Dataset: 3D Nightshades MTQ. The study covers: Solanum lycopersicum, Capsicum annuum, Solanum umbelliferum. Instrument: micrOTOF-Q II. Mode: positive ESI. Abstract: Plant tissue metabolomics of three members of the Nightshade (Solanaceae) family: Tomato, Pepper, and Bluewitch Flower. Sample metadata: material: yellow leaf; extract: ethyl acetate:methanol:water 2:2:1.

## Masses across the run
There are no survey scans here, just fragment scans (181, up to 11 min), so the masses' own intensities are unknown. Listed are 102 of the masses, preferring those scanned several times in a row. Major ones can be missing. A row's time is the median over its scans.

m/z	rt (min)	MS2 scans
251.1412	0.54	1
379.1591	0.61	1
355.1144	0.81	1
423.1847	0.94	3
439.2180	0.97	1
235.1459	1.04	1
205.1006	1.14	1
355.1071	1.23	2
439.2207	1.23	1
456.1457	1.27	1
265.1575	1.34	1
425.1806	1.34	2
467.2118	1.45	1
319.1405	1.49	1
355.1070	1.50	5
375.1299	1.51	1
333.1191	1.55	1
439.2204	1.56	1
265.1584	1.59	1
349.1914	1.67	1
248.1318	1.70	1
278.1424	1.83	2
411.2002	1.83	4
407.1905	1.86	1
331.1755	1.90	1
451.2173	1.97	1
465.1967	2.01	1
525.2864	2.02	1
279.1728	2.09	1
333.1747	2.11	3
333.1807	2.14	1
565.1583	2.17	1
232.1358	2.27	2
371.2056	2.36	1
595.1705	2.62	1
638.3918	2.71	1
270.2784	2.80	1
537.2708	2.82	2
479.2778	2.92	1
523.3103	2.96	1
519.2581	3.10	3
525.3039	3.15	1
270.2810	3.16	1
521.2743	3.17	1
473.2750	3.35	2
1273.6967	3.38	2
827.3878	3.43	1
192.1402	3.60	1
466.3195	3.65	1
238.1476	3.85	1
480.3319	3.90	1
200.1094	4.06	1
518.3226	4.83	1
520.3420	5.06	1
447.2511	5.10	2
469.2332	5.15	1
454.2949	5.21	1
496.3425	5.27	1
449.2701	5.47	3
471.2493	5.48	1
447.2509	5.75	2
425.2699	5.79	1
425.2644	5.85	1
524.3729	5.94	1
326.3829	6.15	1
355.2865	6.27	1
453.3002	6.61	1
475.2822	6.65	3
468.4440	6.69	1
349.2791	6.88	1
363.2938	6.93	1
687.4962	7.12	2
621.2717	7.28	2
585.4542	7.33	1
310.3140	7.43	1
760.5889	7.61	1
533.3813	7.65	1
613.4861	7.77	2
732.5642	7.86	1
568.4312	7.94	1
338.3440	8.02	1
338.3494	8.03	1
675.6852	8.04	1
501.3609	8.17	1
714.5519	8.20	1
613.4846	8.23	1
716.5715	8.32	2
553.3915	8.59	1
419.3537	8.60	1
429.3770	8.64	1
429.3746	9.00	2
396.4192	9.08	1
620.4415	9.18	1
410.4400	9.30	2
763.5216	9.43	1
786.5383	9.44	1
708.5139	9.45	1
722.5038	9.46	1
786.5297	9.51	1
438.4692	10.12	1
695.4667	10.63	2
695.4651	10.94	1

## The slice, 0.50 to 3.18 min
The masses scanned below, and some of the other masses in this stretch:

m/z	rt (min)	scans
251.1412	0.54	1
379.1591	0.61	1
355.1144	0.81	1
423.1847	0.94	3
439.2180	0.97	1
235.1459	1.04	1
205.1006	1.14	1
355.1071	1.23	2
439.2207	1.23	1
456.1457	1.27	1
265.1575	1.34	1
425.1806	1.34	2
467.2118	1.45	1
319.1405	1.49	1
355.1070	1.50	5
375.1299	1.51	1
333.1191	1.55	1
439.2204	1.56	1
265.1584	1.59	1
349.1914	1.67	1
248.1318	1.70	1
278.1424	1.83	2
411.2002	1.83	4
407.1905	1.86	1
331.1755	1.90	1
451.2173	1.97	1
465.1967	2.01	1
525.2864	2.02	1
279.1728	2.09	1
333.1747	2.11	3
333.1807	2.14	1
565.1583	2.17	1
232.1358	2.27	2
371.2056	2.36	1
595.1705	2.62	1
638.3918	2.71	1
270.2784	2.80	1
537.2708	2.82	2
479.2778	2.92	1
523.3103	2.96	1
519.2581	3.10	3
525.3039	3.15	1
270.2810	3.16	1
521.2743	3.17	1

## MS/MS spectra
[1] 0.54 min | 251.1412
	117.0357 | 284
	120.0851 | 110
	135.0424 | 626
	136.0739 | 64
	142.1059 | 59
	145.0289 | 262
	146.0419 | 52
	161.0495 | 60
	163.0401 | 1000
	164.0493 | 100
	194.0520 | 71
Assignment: [M+H]+ of C13H18N2O3, probably Caffeoyl putrescin, NCCCCNC(=O)C=Cc1ccc(O)c(O)c1. Likely class: Cinnamic acids and derivatives.
Peak assignments:
- 135.0424 C8H7O2+
- 136.0739 C8H10NO+
- 163.0401 C9H7O3+ caffeoyl acylium
Candidates for C13H18N2O3 [M+H]+, with the chance of each:
- Caffeoyl putrescin, NCCCCNC(=O)C=Cc1ccc(O)c(O)c1, p=0.85
- other, p=0.15

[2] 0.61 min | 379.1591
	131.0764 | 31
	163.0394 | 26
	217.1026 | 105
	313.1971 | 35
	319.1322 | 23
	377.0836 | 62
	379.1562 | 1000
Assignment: Tentative composition C14H28NaO10+. This scan alone may not settle the call.

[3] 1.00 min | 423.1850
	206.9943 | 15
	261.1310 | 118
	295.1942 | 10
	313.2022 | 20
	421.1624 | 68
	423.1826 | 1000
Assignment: Likely formula C16H32O11 ([M+Na]+, ion C16H32NaO11+). This scan alone may not settle the call.
Peak assignments:
- 261.1310 C10H22NaO6+
- 423.1826 precursor
Candidates for C16H32O11 [M+Na]+, with the chance of each:
- OCCOCCOCCOCCOCCOC1OC(CO)C(O)C(O)C1O (in silico), p=0.12
- other, p=0.88

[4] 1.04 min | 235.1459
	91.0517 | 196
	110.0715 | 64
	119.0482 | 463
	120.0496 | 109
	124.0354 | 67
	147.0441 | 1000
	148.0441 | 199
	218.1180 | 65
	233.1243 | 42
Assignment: Tentatively Coumaroyl putrescin, NCCCCNC(=O)C=Cc1ccc(O)cc1 (C13H18N2O2, [M+H]+). Likely class: Cinnamic acids and derivatives.
Peak assignments:
- 91.0517 C2H7N2O2+
- 119.0482 C8H7O+
- 147.0441 C9H7O2+ loss of C4H12N2
- 218.1180 C13H16NO2+ loss of NH3
Candidates for C13H18N2O2 [M+H]+, with the chance of each:
- Coumaroyl putrescin, NCCCCNC(=O)C=Cc1ccc(O)cc1, p=0.57
- other, p=0.43

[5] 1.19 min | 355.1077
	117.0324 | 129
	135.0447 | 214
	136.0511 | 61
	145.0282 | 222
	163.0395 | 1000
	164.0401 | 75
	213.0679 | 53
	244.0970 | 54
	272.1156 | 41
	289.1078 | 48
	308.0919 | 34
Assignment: [M+H]+ of C16H18O9, probably Chlorogenic Acid, O=C(C=Cc1ccc(O)c(O)c1)OC1CC(O)(C(=O)O)CC(O)C1O. Likely class: Cinnamic acids and derivatives.
Peak assignments:
- 117.0324 C8H5O+
- 135.0447 C8H7O2+
- 145.0282 C9H5O2+
- 163.0395 C9H7O3+ caffeoyl acylium
Candidates for C16H18O9 [M+H]+, with the chance of each:
- Chlorogenic Acid, O=C(C=Cc1ccc(O)c(O)c1)OC1CC(O)(C(=O)O)CC(O)C1O, p=0.86
- Cryptochlorogenic acid, O=C(C=Cc1ccc(O)c(O)c1)OC1C(O)CC(O)(C(=O)O)CC1O, p=0.04
- other, p=0.10

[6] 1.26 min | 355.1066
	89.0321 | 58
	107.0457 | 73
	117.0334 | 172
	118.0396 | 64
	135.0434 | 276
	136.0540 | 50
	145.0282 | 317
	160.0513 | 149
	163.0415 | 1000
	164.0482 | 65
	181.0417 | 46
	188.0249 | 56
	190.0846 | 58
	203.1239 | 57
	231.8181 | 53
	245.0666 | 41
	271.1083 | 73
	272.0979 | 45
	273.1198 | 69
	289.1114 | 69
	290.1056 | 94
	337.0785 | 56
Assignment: Tentative composition C16H19O9+. This scan alone may not settle the call. Some main peaks are unassigned, so the spectrum may be mixed.

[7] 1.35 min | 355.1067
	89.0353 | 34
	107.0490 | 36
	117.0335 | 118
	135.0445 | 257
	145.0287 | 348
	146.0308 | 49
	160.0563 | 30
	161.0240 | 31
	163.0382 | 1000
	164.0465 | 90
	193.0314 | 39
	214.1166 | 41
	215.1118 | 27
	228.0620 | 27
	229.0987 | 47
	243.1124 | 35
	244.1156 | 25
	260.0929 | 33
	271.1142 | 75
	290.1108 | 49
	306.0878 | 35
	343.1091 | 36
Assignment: [M+H]+ of C16H18O9, probably Chlorogenic Acid, O=C(C=Cc1ccc(O)c(O)c1)OC1CC(O)(C(=O)O)CC(O)C1O. Likely class: Cinnamic acids and derivatives.
Peak assignments:
- 117.0335 C8H5O+
- 135.0445 C8H7O2+
- 145.0287 C9H5O2+
- 163.0382 C9H7O3+ caffeoyl acylium
Candidates for C16H18O9 [M+H]+, with the chance of each:
- Chlorogenic Acid, O=C(C=Cc1ccc(O)c(O)c1)OC1CC(O)(C(=O)O)CC(O)C1O, p=0.84
- Cryptochlorogenic acid, O=C(C=Cc1ccc(O)c(O)c1)OC1C(O)CC(O)(C(=O)O)CC1O, p=0.04
- other, p=0.12

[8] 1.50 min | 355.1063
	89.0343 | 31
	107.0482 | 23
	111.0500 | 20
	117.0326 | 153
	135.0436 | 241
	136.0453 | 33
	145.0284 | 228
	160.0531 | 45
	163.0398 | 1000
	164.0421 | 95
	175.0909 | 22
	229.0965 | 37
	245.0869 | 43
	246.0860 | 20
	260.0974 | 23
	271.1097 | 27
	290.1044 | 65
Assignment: [M+H]+ of C16H18O9, probably Chlorogenic Acid, O=C(C=Cc1ccc(O)c(O)c1)OC1CC(O)(C(=O)O)CC(O)C1O. Likely class: Cinnamic acids and derivatives. This scan alone may not settle the call.
Peak assignments:
- 117.0326 C8H5O+
- 135.0436 C8H7O2+
- 145.0284 C9H5O2+
- 163.0398 C9H7O3+ caffeoyl acylium
Candidates for C16H18O9 [M+H]+, with the chance of each:
- Chlorogenic Acid, O=C(C=Cc1ccc(O)c(O)c1)OC1CC(O)(C(=O)O)CC(O)C1O, p=0.79
- Cryptochlorogenic acid, O=C(C=Cc1ccc(O)c(O)c1)OC1C(O)CC(O)(C(=O)O)CC1O, p=0.03
- other, p=0.18

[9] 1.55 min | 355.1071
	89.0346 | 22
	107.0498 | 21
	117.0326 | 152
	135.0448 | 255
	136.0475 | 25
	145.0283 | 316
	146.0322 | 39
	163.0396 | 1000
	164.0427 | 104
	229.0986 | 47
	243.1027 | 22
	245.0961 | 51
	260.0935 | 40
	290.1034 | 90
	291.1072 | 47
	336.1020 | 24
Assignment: [M+H]+ of C16H18O9, probably Chlorogenic Acid, O=C(C=Cc1ccc(O)c(O)c1)OC1CC(O)(C(=O)O)CC(O)C1O. Likely class: Cinnamic acids and derivatives.
Peak assignments:
- 117.0326 C8H5O+
- 135.0448 C8H7O2+
- 145.0283 C9H5O2+
- 163.0396 C9H7O3+ caffeoyl acylium
Candidates for C16H18O9 [M+H]+, with the chance of each:
- Chlorogenic Acid, O=C(C=Cc1ccc(O)c(O)c1)OC1CC(O)(C(=O)O)CC(O)C1O, p=0.83
- Cryptochlorogenic acid, O=C(C=Cc1ccc(O)c(O)c1)OC1C(O)CC(O)(C(=O)O)CC1O, p=0.04
- other, p=0.13

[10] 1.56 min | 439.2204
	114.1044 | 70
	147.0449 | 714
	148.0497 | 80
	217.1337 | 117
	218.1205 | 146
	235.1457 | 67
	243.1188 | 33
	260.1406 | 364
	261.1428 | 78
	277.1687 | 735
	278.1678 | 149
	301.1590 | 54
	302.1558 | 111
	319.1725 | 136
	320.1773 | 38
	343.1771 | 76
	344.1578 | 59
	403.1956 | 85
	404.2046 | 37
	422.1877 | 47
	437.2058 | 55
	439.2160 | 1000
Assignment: Likely formula C20H30N4O7 ([M+H]+, ion C20H31N4O7+). Likely class: Cinnamic acids and derivatives.
Peak assignments:
- 147.0449 C9H7O2+
- 217.1337 C13H17N2O+
- 278.1678 C18H20N3+
- 319.1725 C15H27O7+
- 403.1956 C20H27N4O5+ loss of 2 H2O
- 422.1877 C20H28N3O7+ loss of NH3
- 439.2160 precursor
Candidates for C20H30N4O7 [M+H]+, with the chance of each:
- N=C(NCCCCNC(=O)C=Cc1ccc(O)cc1)NC1OC(CO)C(O)C(O)C1O (in silico), p=0.15
- other, p=0.85

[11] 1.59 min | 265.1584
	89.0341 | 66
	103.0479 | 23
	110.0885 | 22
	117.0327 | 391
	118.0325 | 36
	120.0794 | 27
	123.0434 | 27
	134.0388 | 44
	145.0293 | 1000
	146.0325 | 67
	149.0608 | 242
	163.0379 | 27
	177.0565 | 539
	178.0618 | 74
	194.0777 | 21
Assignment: Best structure, with high confidence: Feruloylputrescine, COc1cc(C=CC(=O)NCCCCN)ccc1O (C14H20N2O3, [M+H]+). Likely class: Cinnamic acids and derivatives.
Peak assignments:
- 89.0341 C2H5N2O2+
- 117.0327 C8H5O+
- 145.0293 C9H5O2+
- 149.0608 C9H9O2+
- 177.0565 C10H9O3+ feruloyl acylium
Candidates for C14H20N2O3 [M+H]+, with the chance of each:
- Feruloylputrescine, COc1cc(C=CC(=O)NCCCCN)ccc1O, p=0.95
- other, p=0.05

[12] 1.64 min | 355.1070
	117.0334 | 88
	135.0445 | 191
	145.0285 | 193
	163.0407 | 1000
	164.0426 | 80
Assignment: [M+H]+ of C16H18O9, probably Chlorogenic Acid, O=C(C=Cc1ccc(O)c(O)c1)OC1CC(O)(C(=O)O)CC(O)C1O. Likely class: Cinnamic acids and derivatives.
Peak assignments:
- 117.0334 C8H5O+
- 135.0445 C8H7O2+
- 145.0285 C9H5O2+
- 163.0407 C9H7O3+ caffeoyl acylium
Candidates for C16H18O9 [M+H]+, with the chance of each:
- Chlorogenic Acid, O=C(C=Cc1ccc(O)c(O)c1)OC1CC(O)(C(=O)O)CC(O)C1O, p=0.87
- Cryptochlorogenic acid, O=C(C=Cc1ccc(O)c(O)c1)OC1C(O)CC(O)(C(=O)O)CC1O, p=0.04
- other, p=0.09

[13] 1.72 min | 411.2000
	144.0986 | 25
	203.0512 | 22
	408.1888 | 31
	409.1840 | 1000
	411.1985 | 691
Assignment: Tentative composition C19H32NaO8+.

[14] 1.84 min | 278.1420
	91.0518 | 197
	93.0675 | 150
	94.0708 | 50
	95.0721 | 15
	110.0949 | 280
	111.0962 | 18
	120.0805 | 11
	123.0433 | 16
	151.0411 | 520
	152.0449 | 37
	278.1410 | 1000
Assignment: Tentatively Convolidine, COc1cc(C(=O)OC2CC3CCC(C2)N3)ccc1O (C15H19NO4, [M+H]+). Likely class: Benzene and substituted derivatives.
Peak assignments:
- 110.0949 C7H12N+
- 278.1410 precursor
Candidates for C15H19NO4 [M+H]+, with the chance of each:
- Convolidine, COc1cc(C(=O)OC2CC3CCC(C2)N3)ccc1O, p=0.59
- other, p=0.41

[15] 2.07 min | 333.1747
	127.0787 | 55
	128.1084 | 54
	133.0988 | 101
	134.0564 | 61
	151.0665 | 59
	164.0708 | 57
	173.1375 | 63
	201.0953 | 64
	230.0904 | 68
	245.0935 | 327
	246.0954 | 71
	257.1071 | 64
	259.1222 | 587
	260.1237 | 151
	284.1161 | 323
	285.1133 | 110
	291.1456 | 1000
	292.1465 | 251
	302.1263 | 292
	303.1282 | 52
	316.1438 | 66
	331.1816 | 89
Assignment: Likely metal adduct ion.

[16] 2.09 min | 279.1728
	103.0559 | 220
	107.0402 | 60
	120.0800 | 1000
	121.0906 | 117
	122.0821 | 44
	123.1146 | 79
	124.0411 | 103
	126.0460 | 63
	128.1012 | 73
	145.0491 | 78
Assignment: Likely H-Phe-Leu-OH, CC(C)CC(NC(=O)C(N)Cc1ccccc1)C(=O)O or a close isomer (C15H22N2O3, [M+H]+). Likely class: Carboxylic acids and derivatives.
Peak assignments:
- 103.0559 C8H7+
- 120.0800 C8H10N+
- 124.0411 C6H6NO2+
Candidates for C15H22N2O3 [M+H]+, with the chance of each:
- H-Phe-Leu-OH, CC(C)CC(NC(=O)C(N)Cc1ccccc1)C(=O)O, p=0.22
- other, p=0.78

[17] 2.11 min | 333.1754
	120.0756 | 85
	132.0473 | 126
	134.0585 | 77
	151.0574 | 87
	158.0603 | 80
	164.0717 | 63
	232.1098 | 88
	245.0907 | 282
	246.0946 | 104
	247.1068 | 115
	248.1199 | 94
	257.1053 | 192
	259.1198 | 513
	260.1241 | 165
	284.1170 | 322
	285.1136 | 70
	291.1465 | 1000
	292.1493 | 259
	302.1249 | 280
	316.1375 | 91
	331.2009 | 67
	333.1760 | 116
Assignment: Likely metal adduct ion.

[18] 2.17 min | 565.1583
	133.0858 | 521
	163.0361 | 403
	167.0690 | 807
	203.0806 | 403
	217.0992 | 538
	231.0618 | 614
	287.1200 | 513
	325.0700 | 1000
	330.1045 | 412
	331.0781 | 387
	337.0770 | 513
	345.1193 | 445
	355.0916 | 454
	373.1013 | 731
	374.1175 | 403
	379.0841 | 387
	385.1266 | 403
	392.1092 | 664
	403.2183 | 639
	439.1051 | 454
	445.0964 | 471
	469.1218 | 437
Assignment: [M+H]+ of C26H28O14: Isoschaftoside, O=c1cc(-c2ccc(O)cc2)oc2c(C3OC(CO)C(O)C(O)C3O)c(O)c(C3OCC(O)C(O)C3O)c(O)c12, or an isomer much like it. Likely class: Flavonoids. This scan alone may not settle the call.
Peak assignments:
- 133.0858 C6H13O3+
- 167.0690 C9H11O3+
- 217.0992 C17H13+
- 325.0700 C18H13O6+
- 331.0781 C17H15O7+
- 337.0770 C12H17O11+
- 345.1193 C15H21O9+
- 373.1013 C12H21O13+
- 379.0841 C14H19O12+
- 385.1266 C21H21O7+

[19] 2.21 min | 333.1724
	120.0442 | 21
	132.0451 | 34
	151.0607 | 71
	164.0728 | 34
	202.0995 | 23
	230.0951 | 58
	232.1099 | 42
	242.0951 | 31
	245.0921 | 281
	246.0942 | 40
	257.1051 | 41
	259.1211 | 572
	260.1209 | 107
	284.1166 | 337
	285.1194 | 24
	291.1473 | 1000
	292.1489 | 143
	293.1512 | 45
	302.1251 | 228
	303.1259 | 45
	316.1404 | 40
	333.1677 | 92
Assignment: Likely formula C15H20N6O3 ([M+H]+, ion C15H21N6O3+).
Peak assignments:
- 151.0607 C6H7N4O+
- 230.0951 C12H12N3O2+
- 232.1099 C12H14N3O2+
- 245.0921 C13H13N2O3+ loss of C2H8N4
- 257.1051 C13H13N4O2+ loss of C2H8N2O
- 259.1211 C13H15N4O2+ loss of C2H6N2O
- 284.1166 C14H14N5O2+
- 291.1473 C14H19N4O3+ loss of CH2N2
- 302.1251 C14H16N5O3+ loss of CH5N
- 333.1677 precursor

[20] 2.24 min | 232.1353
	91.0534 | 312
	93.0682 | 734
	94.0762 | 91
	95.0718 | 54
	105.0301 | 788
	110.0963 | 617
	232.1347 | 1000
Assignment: The ion is C14H18NO2+. Likely class: Benzene and substituted derivatives.
Peak assignments:
- 91.0534 C7H7+
- 93.0682 C7H9+
- 110.0963 C7H12N+
- 232.1347 precursor

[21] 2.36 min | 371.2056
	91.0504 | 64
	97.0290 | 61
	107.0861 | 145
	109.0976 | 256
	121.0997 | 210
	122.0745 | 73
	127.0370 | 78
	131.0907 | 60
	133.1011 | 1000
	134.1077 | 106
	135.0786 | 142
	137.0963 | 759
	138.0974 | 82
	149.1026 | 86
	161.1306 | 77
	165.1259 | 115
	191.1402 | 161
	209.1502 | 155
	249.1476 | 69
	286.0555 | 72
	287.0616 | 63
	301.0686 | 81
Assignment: The ion is C19H31O7+.
Peak assignments:
- 97.0290 C5H5O2+
- 107.0861 C8H11+
- 121.0997 C9H13+
- 133.1011 C10H13+
- 137.0963 C9H13O+
- 165.1259 C11H17O+
- 249.1476 C15H21O3+

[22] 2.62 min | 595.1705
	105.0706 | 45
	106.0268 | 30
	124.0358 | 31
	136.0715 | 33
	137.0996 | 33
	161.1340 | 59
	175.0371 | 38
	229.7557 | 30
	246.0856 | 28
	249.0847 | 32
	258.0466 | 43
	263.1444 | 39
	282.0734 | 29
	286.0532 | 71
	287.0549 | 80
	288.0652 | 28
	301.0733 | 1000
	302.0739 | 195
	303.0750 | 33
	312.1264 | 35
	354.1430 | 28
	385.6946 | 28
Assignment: The ion is C27H31O15+.
Peak assignments:
- 105.0706 C8H9+
- 161.1340 C12H17+
- 287.0549 C15H11O6+

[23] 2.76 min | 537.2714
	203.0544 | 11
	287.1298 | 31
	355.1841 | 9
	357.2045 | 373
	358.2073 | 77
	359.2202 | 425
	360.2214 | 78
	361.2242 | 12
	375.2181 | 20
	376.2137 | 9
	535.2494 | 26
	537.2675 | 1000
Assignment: Likely formula C26H42O10 ([M+Na]+, ion C26H42NaO10+).
Peak assignments:
- 287.1298 C17H19O4+
- 357.2045 C20H30NaO4+
- 537.2675 precursor

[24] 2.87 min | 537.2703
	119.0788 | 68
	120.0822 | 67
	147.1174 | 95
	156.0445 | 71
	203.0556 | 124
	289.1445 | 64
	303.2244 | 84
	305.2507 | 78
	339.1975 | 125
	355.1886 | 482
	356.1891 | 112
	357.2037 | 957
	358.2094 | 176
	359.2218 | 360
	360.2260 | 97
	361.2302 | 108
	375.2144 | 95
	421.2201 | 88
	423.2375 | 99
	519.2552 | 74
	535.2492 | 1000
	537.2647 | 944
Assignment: Likely formula C26H42O10 ([M+Na]+, ion C26H42NaO10+). This scan alone may not settle the call.
Peak assignments:
- 147.1174 C11H15+
- 203.0556 C8H11O6+
- 305.2507 C20H33O2+
- 339.1975 C15H31O8+
- 355.1886 C20H28NaO4+
- 357.2037 C20H30NaO4+
- 375.2144 C20H32NaO5+
- 519.2552 C26H40NaO9+ loss of H2O
- 537.2647 precursor

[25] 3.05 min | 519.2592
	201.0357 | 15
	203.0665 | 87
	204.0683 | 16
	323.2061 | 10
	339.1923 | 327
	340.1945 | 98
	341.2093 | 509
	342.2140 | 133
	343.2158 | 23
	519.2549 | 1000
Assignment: Likely formula C26H40O9 ([M+Na]+, ion C26H40NaO9+).
Peak assignments:
- 203.0665 C10H12NaO3+
- 339.1923 C20H28NaO3+
- 519.2549 precursor

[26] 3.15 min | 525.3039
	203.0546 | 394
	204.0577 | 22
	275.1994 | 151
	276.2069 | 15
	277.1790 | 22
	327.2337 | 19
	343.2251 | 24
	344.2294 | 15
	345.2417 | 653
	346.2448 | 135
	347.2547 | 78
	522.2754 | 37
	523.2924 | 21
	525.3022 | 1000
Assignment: Likely formula C26H46O9 ([M+Na]+, ion C26H46NaO9+). Likely class: Prenol lipids.
Peak assignments:
- 345.2417 C20H34NaO3+
- 525.3022 precursor

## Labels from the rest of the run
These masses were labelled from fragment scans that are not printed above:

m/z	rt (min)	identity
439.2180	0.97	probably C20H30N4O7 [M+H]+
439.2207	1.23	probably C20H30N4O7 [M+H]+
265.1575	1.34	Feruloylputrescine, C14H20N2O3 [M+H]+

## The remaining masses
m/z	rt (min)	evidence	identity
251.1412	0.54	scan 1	likely Caffeoyl putrescin, C13H18N2O3 [M+H]+
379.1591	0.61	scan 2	tentatively C14H28NaO10+
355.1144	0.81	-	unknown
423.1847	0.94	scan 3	probably C16H32O11 [M+Na]+
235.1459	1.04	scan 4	tentatively Coumaroyl putrescin, C13H18N2O2 [M+H]+
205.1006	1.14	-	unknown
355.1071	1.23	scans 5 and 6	likely Chlorogenic Acid, C16H18O9 [M+H]+
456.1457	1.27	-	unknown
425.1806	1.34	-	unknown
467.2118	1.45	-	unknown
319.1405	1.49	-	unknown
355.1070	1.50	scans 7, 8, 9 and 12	likely Chlorogenic Acid, C16H18O9 [M+H]+
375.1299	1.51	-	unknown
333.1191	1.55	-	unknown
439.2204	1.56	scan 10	probably C20H30N4O7 [M+H]+
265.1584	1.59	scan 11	Feruloylputrescine, C14H20N2O3 [M+H]+
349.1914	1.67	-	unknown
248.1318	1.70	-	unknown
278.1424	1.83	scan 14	tentatively Convolidine, C15H19NO4 [M+H]+
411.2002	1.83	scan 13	tentatively C19H32NaO8+
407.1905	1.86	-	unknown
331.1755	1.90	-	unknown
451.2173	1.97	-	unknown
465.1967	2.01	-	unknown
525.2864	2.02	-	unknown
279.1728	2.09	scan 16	likely H-Phe-Leu-OH or an isomer, C15H22N2O3 [M+H]+
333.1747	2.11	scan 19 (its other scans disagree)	probably C15H20N6O3 [M+H]+
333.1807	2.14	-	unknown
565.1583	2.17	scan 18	likely Isoschaftoside or an isomer, C26H28O14 [M+H]+
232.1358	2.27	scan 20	C14H18NO2+
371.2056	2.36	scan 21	C19H31O7+
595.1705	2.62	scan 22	C27H31O15+
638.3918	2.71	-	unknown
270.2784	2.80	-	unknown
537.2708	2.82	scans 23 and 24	probably C26H42O10 [M+Na]+
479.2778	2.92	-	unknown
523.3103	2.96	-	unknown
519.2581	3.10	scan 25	probably C26H40O9 [M+Na]+
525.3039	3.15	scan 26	probably C26H46O9 [M+Na]+
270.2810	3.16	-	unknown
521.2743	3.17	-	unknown